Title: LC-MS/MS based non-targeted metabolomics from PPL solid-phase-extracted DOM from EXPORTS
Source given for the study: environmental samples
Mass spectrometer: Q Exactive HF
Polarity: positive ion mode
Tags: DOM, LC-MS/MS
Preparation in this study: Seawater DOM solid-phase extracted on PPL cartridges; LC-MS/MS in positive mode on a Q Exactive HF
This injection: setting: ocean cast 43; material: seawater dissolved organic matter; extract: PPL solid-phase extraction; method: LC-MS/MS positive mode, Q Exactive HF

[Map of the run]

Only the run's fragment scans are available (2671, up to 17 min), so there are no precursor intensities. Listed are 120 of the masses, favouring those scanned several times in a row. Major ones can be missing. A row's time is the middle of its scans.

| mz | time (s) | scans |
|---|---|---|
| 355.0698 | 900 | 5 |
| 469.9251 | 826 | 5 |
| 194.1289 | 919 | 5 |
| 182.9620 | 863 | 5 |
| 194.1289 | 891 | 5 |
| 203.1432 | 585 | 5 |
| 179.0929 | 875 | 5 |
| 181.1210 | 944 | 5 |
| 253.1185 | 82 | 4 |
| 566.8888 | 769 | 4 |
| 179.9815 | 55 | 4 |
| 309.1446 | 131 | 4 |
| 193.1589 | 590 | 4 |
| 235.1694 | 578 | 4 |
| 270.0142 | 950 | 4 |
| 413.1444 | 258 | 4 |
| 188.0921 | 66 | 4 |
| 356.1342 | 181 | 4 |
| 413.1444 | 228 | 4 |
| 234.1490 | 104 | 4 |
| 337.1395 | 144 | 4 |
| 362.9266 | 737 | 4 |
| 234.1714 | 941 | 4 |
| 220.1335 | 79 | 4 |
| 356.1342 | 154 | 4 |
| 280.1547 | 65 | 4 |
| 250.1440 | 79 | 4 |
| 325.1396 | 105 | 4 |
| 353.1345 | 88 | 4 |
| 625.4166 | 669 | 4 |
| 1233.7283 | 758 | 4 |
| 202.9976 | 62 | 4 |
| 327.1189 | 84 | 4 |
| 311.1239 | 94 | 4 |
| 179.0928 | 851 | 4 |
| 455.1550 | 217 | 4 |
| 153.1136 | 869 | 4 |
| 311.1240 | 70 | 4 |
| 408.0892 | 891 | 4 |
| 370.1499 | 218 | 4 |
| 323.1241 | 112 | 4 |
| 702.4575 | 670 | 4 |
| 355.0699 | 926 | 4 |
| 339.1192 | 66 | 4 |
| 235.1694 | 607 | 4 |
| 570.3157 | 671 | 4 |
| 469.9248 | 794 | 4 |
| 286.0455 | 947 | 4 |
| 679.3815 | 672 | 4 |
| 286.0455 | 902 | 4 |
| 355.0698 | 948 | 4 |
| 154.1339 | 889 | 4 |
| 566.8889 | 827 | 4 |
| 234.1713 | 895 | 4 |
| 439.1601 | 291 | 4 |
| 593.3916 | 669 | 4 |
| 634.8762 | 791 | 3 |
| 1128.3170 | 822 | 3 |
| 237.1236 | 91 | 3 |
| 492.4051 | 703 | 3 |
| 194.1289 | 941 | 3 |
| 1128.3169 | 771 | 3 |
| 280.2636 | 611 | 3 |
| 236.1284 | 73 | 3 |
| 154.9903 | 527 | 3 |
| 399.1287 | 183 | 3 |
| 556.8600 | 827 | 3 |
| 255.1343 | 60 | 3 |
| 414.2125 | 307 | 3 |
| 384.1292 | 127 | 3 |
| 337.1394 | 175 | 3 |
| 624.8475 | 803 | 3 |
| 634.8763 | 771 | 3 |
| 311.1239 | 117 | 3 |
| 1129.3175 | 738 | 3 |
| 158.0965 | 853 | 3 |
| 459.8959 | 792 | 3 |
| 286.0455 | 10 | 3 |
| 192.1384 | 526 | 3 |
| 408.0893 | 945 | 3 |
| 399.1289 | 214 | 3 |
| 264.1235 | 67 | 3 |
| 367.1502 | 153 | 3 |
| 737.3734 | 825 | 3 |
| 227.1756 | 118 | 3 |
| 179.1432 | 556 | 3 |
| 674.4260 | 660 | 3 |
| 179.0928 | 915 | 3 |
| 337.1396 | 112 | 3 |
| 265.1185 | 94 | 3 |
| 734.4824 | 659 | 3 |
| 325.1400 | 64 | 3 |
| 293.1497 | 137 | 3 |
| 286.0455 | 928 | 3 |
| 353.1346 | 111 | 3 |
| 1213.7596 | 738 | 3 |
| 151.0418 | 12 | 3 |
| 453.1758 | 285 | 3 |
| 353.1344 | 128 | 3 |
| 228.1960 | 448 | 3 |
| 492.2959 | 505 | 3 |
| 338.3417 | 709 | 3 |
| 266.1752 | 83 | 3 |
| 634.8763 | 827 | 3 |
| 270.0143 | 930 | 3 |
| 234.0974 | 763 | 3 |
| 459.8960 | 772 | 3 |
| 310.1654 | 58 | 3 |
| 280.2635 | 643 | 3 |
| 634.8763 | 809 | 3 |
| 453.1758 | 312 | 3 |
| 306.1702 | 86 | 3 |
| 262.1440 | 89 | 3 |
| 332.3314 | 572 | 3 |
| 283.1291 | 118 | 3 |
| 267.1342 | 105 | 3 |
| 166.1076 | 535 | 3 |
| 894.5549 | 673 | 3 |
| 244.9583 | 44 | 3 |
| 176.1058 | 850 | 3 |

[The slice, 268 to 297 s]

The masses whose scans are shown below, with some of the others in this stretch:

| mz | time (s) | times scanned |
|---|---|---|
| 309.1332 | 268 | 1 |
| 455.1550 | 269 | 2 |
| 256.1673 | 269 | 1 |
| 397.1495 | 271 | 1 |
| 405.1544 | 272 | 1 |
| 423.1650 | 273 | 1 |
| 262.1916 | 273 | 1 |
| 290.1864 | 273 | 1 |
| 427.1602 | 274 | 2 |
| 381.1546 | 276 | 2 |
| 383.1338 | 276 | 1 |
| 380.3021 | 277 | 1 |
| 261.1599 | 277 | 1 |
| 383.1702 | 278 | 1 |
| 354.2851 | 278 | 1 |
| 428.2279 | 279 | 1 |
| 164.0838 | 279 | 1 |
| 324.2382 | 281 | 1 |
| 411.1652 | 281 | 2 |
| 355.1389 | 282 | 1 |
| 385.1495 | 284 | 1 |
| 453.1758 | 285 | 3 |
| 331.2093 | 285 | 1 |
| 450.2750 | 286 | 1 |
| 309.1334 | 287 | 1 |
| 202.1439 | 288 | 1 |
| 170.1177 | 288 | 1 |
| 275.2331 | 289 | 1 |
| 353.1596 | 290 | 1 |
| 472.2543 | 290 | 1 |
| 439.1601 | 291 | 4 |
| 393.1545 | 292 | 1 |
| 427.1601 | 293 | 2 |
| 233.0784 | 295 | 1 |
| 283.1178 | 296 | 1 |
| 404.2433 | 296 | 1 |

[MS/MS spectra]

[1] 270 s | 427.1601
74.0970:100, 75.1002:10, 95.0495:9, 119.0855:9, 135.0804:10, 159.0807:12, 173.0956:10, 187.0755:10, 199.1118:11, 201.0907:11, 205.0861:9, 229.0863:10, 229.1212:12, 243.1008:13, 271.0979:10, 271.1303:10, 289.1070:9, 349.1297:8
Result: Ion formula probably C20H27O10+. Another ion of the same compound would help confirm this. Some main peaks are unassigned, so the spectrum may be mixed.

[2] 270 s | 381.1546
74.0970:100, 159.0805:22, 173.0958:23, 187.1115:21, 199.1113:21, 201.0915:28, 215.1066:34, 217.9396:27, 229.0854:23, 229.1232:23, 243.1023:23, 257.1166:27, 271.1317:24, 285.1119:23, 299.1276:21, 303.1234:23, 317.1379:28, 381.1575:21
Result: C19H25O8+; most likely C19H24O8 as [M+H]+. No structure assigned.
Peaks: 381.1575 C19H25O8+ precursor; 303.1234 C17H19O5+ (C2H6O3 lost); 243.1023 C15H15O3+; 229.1232 C15H17O2+; 215.1066 C14H15O2+; 201.0915 C13H13O2+; 187.1115 C13H15O+; 173.0958 C12H13O+; 159.0805 C11H11O+

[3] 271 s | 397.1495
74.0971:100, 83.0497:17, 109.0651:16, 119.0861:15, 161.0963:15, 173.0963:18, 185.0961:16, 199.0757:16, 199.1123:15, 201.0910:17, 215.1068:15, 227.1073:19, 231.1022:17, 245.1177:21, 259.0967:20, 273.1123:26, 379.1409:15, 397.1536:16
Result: C19H25O9+; most likely C19H24O9 as [M+H]+. No structure assigned.
Peaks: 397.1536 C19H25O9+ precursor; 379.1409 C19H23O8+ (H2O lost); 273.1123 C16H17O4+; 259.0967 C15H15O4+; 245.1177 C15H17O3+; 231.1022 C14H15O3+; 227.1073 C15H15O2+; 215.1068 C14H15O2+; 201.0910 C13H13O2+; 199.1123 C14H15O+; 199.0757 C13H11O2+; 185.0961 C13H13O+; 173.0963 C12H13O+; 161.0963 C11H13O+; 119.0861 C9H11+; 109.0651 C7H9O+; 83.0497 C5H7O+

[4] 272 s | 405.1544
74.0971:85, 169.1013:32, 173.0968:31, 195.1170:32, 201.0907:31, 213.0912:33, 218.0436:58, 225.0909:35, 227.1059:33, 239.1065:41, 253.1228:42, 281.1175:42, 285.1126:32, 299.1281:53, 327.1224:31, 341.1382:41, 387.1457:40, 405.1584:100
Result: The ion is C21H25O8+.
Peaks: 405.1584 C21H25O8+ precursor; 387.1457 C21H23O7+ (H2O lost); 299.1281 C18H19O4+; 285.1126 C17H17O4+; 281.1175 C18H17O3+; 253.1228 C17H17O2+; 239.1065 C16H15O2+; 225.0909 C15H13O2+; 218.0436 C8H10O7+•; 213.0912 C14H13O2+; 195.1170 C15H15+; 173.0968 C12H13O+; 169.1013 C13H13+

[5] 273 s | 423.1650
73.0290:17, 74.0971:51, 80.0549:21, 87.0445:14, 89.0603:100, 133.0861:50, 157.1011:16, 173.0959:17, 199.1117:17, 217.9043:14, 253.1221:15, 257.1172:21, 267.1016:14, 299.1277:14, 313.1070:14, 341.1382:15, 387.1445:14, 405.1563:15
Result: Ion formula probably C21H27O9+.
Peaks: 405.1563 C21H25O8+ (H2O lost); 387.1445 C21H23O7+ (2 H2O lost); 257.1172 C16H17O3+; 199.1117 C14H15O+; 173.0959 C12H13O+; 157.1011 C12H13+; 133.0861 C6H13O3+; 89.0603 C4H9O2+; 87.0445 C4H7O2+; 73.0290 C3H5O2+

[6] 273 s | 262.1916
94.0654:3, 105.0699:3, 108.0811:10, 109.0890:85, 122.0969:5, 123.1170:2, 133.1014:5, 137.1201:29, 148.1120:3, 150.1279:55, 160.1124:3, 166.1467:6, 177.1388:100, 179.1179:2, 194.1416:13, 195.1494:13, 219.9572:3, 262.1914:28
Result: Tentative formulas, best first: C15H24N3O+, score 0.67. The first would be C15H23N3O as [M+H]+. If C15H24N3O+: fragments: 195.1494 C11H19N2O+, 177.1388 C11H17N2+, 150.1279 C10H16N+, 133.1014 C10H13+, 122.0969 C8H12N+, 108.0811 C7H10N+. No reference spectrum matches.

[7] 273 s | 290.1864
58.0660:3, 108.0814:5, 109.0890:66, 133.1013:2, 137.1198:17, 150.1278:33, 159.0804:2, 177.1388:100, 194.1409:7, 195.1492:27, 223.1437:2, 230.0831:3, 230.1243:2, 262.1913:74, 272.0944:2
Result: Ion formula probably C16H24N3O2+.
Peaks: 262.1913 C15H24N3O+ (CO lost); 195.1492 C11H19N2O+ (C5H5NO lost); 177.1388 C11H17N2+; 150.1278 C10H16N+; 108.0814 C7H10N+

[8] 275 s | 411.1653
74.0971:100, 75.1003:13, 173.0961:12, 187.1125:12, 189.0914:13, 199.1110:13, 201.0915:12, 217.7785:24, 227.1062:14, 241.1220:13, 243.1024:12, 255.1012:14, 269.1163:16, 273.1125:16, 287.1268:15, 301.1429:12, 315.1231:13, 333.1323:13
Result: The ion is C20H27O9+. A better scan would help confirm this.

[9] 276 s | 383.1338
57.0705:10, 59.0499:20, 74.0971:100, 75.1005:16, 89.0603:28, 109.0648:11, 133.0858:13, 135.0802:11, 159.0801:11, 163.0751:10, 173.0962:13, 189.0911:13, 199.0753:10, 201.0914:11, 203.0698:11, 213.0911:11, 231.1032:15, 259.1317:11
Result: Ion formula probably C18H23O9+.
Peaks: 231.1032 C14H15O3+; 213.0911 C14H13O2+; 201.0914 C13H13O2+; 199.0753 C13H11O2+; 189.0911 C12H13O2+; 173.0962 C12H13O+; 163.0751 C10H11O2+; 159.0801 C11H11O+; 135.0802 C9H11O+; 133.0858 C6H13O3+; 109.0648 C7H9O+; 89.0603 C4H9O2+; 59.0499 C3H7O+; 57.0705 C4H9+

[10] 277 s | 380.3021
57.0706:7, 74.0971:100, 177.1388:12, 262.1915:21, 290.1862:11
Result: Fragments with one fitting formula: 74.0971 C4H12N+. No confident formula. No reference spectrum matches.

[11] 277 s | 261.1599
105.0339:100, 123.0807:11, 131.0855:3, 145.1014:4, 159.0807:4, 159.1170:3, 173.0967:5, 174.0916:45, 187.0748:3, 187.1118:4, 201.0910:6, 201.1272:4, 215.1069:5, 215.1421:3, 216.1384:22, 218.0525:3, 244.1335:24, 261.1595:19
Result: C15H21N2O2+; most likely C15H20N2O2 as [M+H]+. No structure assigned.
Peaks: 261.1595 C15H21N2O2+ precursor; 244.1335 C15H18NO2+ (NH3 lost); 216.1384 C14H18NO+ (CH3NO lost); 215.1069 C14H15O2+ (CH6N2 lost); 201.0910 C13H13O2+ (C2H8N2 lost); 187.1118 C13H15O+ (C2H6N2O lost); 174.0916 C11H12NO+ (C4H9NO lost); 173.0967 C12H13O+ (C3H8N2O lost); 159.0807 C11H11O+; 145.1014 C11H13+; 123.0807 C8H11O+; 105.0339 C7H5O+

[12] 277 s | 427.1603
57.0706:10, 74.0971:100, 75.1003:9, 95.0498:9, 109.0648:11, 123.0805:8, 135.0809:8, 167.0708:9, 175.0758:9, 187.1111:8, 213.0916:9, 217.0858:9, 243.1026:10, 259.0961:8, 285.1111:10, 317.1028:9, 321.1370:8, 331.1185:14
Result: The ion is C20H27O10+. Another ion of the same compound would help confirm this. Some main peaks are unassigned, so the spectrum may be mixed.

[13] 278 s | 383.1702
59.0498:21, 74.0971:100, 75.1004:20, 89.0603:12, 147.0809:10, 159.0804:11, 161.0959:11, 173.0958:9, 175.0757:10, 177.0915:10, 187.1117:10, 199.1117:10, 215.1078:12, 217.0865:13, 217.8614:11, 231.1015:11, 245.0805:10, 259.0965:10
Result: C19H27O8+; most likely C19H26O8 as [M+H]+. No structure assigned. Some main peaks are unassigned, so the spectrum may be mixed.

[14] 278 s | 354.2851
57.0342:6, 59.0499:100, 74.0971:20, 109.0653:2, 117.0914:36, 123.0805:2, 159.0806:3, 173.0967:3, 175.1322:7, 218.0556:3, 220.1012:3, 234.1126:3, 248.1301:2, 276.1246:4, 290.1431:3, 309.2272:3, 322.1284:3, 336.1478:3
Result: The ion is C17H40NO6+.
Peaks: 117.0914 C6H13O2+; 59.0499 C3H7O+; 57.0342 C3H5O+

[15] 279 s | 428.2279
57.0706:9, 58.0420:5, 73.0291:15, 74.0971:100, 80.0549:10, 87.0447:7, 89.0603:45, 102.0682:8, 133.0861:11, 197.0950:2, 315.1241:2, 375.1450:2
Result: Tentative formulas, best first: C21H34NO8+, score 0.72. If C21H34NO8+: fragment formulas: 133.0861 C6H13O3+, 89.0603 C4H9O2+, 87.0447 C4H7O2+, 73.0291 C3H5O2+, 57.0706 C4H9+. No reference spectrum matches.

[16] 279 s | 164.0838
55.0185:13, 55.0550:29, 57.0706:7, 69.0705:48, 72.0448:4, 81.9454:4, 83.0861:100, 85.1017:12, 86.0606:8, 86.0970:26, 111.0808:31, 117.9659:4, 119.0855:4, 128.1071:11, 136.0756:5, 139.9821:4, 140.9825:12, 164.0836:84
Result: Precursor loses HCl to 128.1071. Fragments with one fitting formula: 128.1071 C7H14NO+, 111.0808 C7H11O+, 86.0970 C5H12N+, 86.0606 C4H8NO+, 85.1017 C6H13+, 83.0861 C6H11+, 69.0705 C5H9+, 55.0185 C3H3O+. Tentative formulas, best first: C7H15ClNO+, score 0.12. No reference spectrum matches.

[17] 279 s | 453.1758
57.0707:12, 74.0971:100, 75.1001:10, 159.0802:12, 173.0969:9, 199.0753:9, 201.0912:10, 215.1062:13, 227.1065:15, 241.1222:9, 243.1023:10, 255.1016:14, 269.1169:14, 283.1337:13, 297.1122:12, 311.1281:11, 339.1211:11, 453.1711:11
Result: Ion formula probably C22H29O10+.

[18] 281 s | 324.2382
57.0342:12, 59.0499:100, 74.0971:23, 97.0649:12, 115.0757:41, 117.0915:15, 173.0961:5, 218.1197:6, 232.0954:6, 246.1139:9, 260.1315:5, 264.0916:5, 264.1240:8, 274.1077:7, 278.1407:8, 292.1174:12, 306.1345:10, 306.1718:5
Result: Fragments with one fitting formula: 117.0915 C6H13O2+, 115.0757 C6H11O2+, 97.0649 C6H9O+, 74.0971 C4H12N+, 57.0342 C3H5O+. No confident formula. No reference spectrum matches.

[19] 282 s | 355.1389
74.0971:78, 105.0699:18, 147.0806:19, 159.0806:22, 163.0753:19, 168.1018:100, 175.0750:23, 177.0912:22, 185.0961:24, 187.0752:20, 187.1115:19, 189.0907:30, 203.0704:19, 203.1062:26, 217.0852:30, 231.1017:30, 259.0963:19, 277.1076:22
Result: C17H23O8+; most likely C17H22O8 as [M+H]+. No structure assigned.
Peaks: 277.1076 C15H17O5+ (C2H6O3 lost); 231.1017 C14H15O3+; 203.0704 C12H11O3+; 187.1115 C13H15O+; 187.0752 C12H11O2+; 185.0961 C13H13O+; 177.0912 C11H13O2+; 175.0750 C11H11O2+; 163.0753 C10H11O2+; 159.0806 C11H11O+; 147.0806 C10H11O+; 105.0699 C8H9+

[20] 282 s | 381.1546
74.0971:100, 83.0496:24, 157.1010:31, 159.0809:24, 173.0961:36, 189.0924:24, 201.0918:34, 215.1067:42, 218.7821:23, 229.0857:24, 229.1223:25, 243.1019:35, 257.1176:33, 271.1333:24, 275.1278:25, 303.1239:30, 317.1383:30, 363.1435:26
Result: C19H25O8+; most likely C19H24O8 as [M+H]+. No structure assigned.
Peaks: 303.1239 C17H19O5+ (C2H6O3 lost); 275.1278 C16H19O4+; 271.1333 C17H19O3+; 257.1176 C16H17O3+; 243.1019 C15H15O3+; 229.1223 C15H17O2+; 215.1067 C14H15O2+; 201.0918 C13H13O2+; 189.0924 C12H13O2+; 173.0961 C12H13O+; 159.0809 C11H11O+; 157.1010 C12H13+; 83.0496 C5H7O+

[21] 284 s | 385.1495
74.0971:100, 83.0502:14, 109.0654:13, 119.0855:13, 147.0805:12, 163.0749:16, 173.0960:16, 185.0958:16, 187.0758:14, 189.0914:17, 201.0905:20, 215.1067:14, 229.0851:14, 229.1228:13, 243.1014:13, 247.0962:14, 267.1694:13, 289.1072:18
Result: Ion formula probably C18H25O9+.
Peaks: 289.1072 C16H17O5+; 243.1014 C15H15O3+; 229.1228 C15H17O2+; 215.1067 C14H15O2+; 189.0914 C12H13O2+; 187.0758 C12H11O2+; 185.0958 C13H13O+; 173.0960 C12H13O+; 147.0805 C10H11O+; 119.0855 C9H11+; 109.0654 C7H9O+; 83.0502 C5H7O+

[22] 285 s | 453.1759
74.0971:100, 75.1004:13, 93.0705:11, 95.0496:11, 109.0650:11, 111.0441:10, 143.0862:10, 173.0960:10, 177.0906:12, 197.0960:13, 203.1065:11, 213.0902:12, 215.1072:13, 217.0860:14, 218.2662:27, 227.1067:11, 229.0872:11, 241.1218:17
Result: Ion formula probably C22H29O10+.

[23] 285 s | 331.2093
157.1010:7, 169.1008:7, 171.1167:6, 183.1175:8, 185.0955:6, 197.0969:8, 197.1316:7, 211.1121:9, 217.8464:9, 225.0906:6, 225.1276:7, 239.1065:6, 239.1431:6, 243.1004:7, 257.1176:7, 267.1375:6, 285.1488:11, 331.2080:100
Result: Probably not a sample metabolite as such: calcium adduct ion, CaC15H35N2OS+.

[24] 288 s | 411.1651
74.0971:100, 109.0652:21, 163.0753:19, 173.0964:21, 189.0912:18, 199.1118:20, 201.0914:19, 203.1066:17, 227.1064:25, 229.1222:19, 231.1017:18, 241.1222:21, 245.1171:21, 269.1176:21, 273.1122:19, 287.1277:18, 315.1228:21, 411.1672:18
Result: Ion formula probably C20H27O9+.
Peaks: 411.1672 C20H27O9+ precursor; 315.1228 C18H19O5+; 273.1122 C16H17O4+; 269.1176 C17H17O3+; 245.1171 C15H17O3+; 241.1222 C16H17O2+; 231.1017 C14H15O3+; 229.1222 C15H17O2+; 203.1066 C13H15O2+; 201.0914 C13H13O2+; 199.1118 C14H15O+; 189.0912 C12H13O2+; 173.0964 C12H13O+; 163.0753 C10H11O2+; 109.0652 C7H9O+

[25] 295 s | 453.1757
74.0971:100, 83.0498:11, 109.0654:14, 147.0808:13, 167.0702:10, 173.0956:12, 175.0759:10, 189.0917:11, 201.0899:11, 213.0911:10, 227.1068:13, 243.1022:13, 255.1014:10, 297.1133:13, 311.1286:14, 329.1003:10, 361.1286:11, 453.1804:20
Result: Ion formula probably C22H29O10+. A better scan would help confirm this.

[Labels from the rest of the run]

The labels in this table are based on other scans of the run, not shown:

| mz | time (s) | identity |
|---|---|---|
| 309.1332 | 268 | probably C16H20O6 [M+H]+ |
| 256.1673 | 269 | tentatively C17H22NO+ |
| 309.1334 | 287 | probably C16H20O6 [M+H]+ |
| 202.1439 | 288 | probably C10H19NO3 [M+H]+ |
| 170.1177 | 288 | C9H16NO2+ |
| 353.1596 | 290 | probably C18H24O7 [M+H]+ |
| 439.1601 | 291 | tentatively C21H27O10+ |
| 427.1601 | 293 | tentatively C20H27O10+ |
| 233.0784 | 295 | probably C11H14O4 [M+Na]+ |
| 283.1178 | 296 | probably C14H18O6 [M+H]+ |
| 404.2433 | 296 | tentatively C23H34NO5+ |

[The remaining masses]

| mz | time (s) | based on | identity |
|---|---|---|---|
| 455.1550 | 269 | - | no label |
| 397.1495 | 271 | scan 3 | probably C19H24O9 [M+H]+ |
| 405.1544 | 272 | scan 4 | C21H25O8+ |
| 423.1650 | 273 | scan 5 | tentatively C21H27O9+ |
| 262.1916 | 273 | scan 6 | no label |
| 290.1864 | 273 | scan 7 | tentatively C16H24N3O2+ |
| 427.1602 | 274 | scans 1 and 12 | tentatively C20H27O10+ (the spectrum may be mixed) |
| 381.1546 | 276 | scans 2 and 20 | probably C19H24O8 [M+H]+ |
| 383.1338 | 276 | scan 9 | tentatively C18H23O9+ |
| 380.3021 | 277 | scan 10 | no label |
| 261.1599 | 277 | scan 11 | probably C15H20N2O2 [M+H]+ |
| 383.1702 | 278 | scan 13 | probably C19H26O8 [M+H]+ (the spectrum may be mixed) |
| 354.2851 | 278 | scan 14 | C17H40NO6+ |
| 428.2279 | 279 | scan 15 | no label |
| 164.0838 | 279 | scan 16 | no label |
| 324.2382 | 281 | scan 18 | no label |
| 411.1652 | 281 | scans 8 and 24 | probably C20H27O9+ |
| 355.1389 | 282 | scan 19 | probably C17H22O8 [M+H]+ |
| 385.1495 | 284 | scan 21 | tentatively C18H25O9+ |
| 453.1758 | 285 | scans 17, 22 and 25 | tentatively C22H29O10+ |
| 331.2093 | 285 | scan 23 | probably a calcium adduct ion |
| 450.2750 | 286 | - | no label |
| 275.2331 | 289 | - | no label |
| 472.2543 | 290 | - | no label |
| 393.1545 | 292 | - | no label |